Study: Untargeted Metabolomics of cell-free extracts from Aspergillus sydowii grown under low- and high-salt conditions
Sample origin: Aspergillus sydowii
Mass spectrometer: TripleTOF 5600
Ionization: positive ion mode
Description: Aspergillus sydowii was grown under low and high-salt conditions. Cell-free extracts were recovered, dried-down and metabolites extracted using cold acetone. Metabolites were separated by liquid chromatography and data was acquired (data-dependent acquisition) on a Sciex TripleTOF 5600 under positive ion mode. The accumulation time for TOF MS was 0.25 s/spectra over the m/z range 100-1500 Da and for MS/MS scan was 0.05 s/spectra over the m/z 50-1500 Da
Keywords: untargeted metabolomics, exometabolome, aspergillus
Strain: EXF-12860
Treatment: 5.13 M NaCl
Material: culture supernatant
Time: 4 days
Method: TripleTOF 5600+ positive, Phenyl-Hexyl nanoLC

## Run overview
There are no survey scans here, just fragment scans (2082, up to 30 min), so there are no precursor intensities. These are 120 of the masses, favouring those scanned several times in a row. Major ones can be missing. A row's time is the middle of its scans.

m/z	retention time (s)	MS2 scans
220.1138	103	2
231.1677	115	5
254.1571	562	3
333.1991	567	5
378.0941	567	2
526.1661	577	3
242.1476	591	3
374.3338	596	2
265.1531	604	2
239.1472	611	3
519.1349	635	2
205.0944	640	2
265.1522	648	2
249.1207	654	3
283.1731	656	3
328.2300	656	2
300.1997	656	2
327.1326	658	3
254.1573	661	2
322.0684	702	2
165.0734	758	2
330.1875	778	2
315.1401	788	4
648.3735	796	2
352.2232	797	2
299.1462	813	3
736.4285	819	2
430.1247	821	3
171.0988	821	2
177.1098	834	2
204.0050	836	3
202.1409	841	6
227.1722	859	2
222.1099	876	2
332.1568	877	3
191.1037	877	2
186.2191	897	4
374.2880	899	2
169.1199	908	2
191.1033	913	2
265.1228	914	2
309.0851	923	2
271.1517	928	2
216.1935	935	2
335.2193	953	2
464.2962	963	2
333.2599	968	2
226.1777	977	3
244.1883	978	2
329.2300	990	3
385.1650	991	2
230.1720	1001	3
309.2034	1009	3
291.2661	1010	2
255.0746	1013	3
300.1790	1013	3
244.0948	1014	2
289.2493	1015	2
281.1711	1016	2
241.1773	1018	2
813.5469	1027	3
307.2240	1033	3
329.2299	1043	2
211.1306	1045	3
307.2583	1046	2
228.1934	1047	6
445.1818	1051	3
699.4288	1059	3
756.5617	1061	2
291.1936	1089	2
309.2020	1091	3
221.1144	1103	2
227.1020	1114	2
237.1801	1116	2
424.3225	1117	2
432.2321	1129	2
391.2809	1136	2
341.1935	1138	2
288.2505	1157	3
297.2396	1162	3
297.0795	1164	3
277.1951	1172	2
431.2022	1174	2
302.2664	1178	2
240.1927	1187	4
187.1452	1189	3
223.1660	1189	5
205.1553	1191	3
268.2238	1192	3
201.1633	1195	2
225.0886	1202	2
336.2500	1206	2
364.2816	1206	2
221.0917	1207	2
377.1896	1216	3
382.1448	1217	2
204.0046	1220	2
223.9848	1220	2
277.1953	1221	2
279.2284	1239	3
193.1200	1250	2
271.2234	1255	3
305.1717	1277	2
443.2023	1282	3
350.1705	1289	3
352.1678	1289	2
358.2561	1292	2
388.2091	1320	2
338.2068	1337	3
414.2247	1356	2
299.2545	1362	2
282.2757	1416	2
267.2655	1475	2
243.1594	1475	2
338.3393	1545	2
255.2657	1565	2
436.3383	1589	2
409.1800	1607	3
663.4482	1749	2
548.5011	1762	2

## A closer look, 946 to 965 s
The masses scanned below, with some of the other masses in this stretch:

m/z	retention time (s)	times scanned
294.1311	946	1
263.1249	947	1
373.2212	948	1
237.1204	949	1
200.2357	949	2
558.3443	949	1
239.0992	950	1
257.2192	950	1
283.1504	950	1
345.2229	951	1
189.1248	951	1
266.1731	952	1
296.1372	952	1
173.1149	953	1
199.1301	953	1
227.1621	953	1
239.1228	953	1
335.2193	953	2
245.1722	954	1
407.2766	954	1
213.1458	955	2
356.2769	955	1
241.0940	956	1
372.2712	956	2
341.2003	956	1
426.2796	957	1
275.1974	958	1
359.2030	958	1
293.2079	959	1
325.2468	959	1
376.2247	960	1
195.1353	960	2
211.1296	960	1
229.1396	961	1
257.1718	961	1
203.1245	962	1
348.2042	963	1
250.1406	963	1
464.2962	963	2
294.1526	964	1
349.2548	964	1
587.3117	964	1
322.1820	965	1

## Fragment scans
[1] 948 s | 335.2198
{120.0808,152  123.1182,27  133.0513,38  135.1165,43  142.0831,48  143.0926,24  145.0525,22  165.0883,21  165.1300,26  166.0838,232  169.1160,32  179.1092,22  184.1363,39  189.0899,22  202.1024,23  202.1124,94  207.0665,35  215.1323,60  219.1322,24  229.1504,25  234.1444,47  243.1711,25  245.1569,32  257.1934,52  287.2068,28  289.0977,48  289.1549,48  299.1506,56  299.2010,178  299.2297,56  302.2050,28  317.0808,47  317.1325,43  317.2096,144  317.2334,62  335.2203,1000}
Mass differences fit 2 H2O to 299.2010. Low-mass fragments fit 135.1165 C10H15+, 120.0808 C8H10N+. Formula: undetermined. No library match.

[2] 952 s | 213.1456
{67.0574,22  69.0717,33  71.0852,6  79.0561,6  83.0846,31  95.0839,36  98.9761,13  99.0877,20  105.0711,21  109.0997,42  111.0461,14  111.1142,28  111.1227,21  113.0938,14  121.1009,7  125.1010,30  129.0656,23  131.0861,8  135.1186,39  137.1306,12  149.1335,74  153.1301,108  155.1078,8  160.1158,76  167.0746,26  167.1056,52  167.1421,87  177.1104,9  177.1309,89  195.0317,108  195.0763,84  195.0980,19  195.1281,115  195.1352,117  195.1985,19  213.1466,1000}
Tentative composition C12H21O3+. This scan alone may not settle the call.

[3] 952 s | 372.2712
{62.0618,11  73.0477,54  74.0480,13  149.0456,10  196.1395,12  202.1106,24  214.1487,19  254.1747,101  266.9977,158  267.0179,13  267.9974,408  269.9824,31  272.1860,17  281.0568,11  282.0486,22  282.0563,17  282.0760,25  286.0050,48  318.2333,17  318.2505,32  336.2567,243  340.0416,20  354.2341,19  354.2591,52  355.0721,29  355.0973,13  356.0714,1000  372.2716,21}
Tentative composition C20H38NO5+. Much of the strong signal is not assigned to this ion.

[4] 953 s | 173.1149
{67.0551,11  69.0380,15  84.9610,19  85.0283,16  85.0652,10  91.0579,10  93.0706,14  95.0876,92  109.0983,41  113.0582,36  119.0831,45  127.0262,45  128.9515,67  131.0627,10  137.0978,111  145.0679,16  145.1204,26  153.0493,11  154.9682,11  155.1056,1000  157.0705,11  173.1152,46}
C9H17O3+; most likely C9H16O3 as [M+H]+. No structure assigned. This scan alone may not settle the call.
Chance of each structure for C9H16O3 [M+H]+: Hexacyclonate, O=C(O)CC1(CO)CCCCC1: 20%; 6-(2-hydroxybutyl)oxan-2-one, CCC(O)CC1CCCC(=O)O1: 7%; FA 9:1+1O, O=CCCCCCCCC(=O)O: 7%; 8-oxo-nonanoic acid, CC(=O)CCCCCCC(=O)O: 6%; other: 60%
Annotated peaks: 173.1152: C9H17O3+ precursor; 155.1056: C9H15O2+ (loss of H2O)

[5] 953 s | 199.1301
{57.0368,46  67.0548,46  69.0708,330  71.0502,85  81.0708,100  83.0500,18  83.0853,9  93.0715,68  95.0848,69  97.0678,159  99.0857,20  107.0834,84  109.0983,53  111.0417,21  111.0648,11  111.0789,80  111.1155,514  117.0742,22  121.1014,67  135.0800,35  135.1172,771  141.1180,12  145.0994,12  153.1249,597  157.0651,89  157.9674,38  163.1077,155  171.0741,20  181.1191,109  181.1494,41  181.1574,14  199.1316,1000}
Tentative composition C11H19O3+. Another ion of the same compound would help confirm this.

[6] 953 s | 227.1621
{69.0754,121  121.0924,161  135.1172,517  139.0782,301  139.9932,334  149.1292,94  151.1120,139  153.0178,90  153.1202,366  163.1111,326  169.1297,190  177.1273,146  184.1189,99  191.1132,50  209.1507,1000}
Low-mass fragments fit 151.1120 C10H15O+. Formula: undetermined. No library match.

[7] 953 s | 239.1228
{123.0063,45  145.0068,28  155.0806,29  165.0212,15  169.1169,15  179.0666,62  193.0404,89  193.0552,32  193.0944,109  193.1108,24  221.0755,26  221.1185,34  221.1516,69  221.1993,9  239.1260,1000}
The ion is C11H20NaO4+. Another ion of the same compound would help confirm this.

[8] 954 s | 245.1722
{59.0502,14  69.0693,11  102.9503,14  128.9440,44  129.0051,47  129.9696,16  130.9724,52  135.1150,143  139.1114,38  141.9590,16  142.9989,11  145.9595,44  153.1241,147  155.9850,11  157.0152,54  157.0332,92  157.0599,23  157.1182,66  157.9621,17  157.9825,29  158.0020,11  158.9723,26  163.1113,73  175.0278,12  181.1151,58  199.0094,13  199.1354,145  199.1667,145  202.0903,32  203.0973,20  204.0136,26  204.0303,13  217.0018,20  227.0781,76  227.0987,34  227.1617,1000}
Tentative composition C13H25O4+. Another ion of the same compound would help confirm this.

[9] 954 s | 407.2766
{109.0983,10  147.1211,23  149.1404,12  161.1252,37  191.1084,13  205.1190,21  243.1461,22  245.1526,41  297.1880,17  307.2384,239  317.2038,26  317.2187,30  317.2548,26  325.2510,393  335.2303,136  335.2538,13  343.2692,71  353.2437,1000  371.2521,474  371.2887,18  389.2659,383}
The ion is C24H39O5+. This scan alone may not settle the call.

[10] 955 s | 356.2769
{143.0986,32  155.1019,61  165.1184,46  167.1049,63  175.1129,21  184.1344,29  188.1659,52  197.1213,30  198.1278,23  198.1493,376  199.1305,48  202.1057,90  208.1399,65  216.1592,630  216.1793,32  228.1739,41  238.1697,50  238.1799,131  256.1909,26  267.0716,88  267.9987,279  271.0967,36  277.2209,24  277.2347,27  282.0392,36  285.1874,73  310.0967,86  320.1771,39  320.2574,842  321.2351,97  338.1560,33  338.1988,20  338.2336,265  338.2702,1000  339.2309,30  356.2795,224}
C20H38NO4+; most likely C20H37NO4 as [M+H]+. No structure assigned.
Chance of each structure for C20H37NO4 [M+H]+: CCCCCC(O)CCC1CN(C)C(=O)C1CCCCCCC(=O)O: 6%; CCCCCC(O)CCC1CCCC(=O)N1CCCCCCC(=O)O: 5%; other: 89%
Annotated peaks: 356.2795: C20H38NO4+ precursor; 338.2702: C20H36NO3+ (loss of H2O); 320.2574: C20H34NO2+ (loss of 2 H2O); 238.1799: C14H24NO2+; 216.1592: C11H22NO3+; 202.1057: C9H16NO4+; 198.1493: C11H20NO2+

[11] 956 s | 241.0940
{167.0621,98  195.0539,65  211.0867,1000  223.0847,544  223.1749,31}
Mass differences fit H2O to 223.0847. Candidate ion formulas, none certain: C14H13N2O2+ 0.61. The first would be C14H12N2O2 as [M+H]+. Under C14H13N2O2+: assigned product ions: 223.0847 C14H11N2O+, 211.0867 C13H11N2O+, 195.0539 C12H7N2O+. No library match.

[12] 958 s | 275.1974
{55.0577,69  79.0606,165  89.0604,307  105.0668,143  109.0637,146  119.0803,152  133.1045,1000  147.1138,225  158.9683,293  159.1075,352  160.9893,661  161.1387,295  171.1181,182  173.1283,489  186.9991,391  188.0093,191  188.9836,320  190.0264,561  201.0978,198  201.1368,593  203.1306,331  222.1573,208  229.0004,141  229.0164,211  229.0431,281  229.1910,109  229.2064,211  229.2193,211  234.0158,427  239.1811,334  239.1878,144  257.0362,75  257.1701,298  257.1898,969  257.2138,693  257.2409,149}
The ion is C18H27O2+. This scan alone may not settle the call.

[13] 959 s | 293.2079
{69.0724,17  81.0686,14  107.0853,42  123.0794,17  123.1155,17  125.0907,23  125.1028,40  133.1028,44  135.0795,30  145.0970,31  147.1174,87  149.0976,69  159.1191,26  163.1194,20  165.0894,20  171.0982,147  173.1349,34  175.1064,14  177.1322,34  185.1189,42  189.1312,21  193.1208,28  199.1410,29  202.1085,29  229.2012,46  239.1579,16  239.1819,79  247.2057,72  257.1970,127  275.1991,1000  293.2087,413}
C18H29O3+; most likely C18H28O3 as [M+H]+. No structure assigned.
Annotated peaks: 293.2087: C18H29O3+ precursor; 275.1991: C18H27O2+ (loss of H2O); 247.2057: C17H27O+ (loss of CH2O2); 147.1174: C11H15+; 107.0853: C8H11+

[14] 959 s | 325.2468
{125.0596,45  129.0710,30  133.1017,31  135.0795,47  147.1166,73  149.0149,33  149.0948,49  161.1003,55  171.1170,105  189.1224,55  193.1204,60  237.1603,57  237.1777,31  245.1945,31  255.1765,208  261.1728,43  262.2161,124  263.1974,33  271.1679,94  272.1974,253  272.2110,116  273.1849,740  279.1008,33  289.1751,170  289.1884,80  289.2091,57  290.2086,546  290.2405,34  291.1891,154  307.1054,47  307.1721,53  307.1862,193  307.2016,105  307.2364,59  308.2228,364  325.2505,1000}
Tentative composition C18H33N2O3+.

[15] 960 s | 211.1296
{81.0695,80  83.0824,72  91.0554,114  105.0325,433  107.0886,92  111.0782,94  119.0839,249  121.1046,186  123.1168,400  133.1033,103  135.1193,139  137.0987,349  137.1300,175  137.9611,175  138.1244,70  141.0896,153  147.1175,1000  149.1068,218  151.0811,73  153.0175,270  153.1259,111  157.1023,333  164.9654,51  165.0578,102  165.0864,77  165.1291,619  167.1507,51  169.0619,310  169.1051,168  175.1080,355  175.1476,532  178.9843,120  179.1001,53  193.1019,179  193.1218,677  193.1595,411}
The ion is C12H19O3+. This scan alone may not settle the call.

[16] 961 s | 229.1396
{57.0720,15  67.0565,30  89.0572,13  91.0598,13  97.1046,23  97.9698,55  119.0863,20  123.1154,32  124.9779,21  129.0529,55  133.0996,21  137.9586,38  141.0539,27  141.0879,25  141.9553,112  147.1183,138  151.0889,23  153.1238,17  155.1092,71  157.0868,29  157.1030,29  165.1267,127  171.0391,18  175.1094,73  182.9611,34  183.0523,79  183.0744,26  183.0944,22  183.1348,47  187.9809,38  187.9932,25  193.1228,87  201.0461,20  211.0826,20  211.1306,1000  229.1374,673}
Mass differences fit H2O to 211.1306. Candidate ion formulas, none certain: C10H22NaO4+ 0.27. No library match.

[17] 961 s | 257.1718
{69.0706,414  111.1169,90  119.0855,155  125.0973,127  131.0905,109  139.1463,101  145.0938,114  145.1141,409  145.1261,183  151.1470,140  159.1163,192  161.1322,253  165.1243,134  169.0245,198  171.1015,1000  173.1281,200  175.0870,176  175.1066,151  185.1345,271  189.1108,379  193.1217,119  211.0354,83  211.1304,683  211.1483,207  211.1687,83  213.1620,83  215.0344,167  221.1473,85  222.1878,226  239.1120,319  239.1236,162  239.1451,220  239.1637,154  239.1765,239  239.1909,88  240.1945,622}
Tentative composition C14H25O4+. This scan alone may not settle the call.

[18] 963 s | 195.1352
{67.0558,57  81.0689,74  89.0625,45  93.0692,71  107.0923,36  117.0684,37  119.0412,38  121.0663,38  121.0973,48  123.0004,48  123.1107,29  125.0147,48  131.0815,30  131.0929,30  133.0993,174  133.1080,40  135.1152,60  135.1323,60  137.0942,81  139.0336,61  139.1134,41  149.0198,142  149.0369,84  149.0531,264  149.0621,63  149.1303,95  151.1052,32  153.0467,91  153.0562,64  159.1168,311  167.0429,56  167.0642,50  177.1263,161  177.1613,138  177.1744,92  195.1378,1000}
Tentative composition C12H19O2+. This scan alone may not settle the call.

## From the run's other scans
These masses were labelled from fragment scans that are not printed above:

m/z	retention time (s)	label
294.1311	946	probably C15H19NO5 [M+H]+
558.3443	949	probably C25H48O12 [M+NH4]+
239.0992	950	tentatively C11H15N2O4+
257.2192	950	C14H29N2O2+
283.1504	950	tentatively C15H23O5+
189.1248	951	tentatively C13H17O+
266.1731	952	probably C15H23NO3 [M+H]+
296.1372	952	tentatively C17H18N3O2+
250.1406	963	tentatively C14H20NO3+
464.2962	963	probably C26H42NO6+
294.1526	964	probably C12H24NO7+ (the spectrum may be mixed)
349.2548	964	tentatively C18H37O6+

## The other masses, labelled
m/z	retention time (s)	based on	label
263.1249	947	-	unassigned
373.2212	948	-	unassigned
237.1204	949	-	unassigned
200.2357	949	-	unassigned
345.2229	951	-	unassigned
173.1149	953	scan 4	probably C9H16O3 [M+H]+
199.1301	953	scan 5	tentatively C11H19O3+
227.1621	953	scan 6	unassigned
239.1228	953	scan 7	probably C11H20NaO4+
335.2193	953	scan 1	unassigned
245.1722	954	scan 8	tentatively C13H25O4+
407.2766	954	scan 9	probably C24H39O5+
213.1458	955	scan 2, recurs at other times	tentatively C12H21O3+ (perhaps background, or a peak's tail)
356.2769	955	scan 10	probably C20H37NO4 [M+H]+
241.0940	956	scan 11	unassigned
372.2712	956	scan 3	tentatively C20H38NO5+ (the spectrum may be mixed)
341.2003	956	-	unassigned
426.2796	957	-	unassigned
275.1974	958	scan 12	probably C18H27O2+
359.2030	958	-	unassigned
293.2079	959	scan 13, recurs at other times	probably C18H28O3 [M+H]+ (perhaps background, or a peak's tail)
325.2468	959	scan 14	tentatively C18H33N2O3+
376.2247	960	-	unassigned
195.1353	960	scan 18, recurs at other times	tentatively C12H19O2+ (perhaps background, or a peak's tail)
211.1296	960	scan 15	probably C12H19O3+
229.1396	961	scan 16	unassigned
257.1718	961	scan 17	tentatively C14H25O4+
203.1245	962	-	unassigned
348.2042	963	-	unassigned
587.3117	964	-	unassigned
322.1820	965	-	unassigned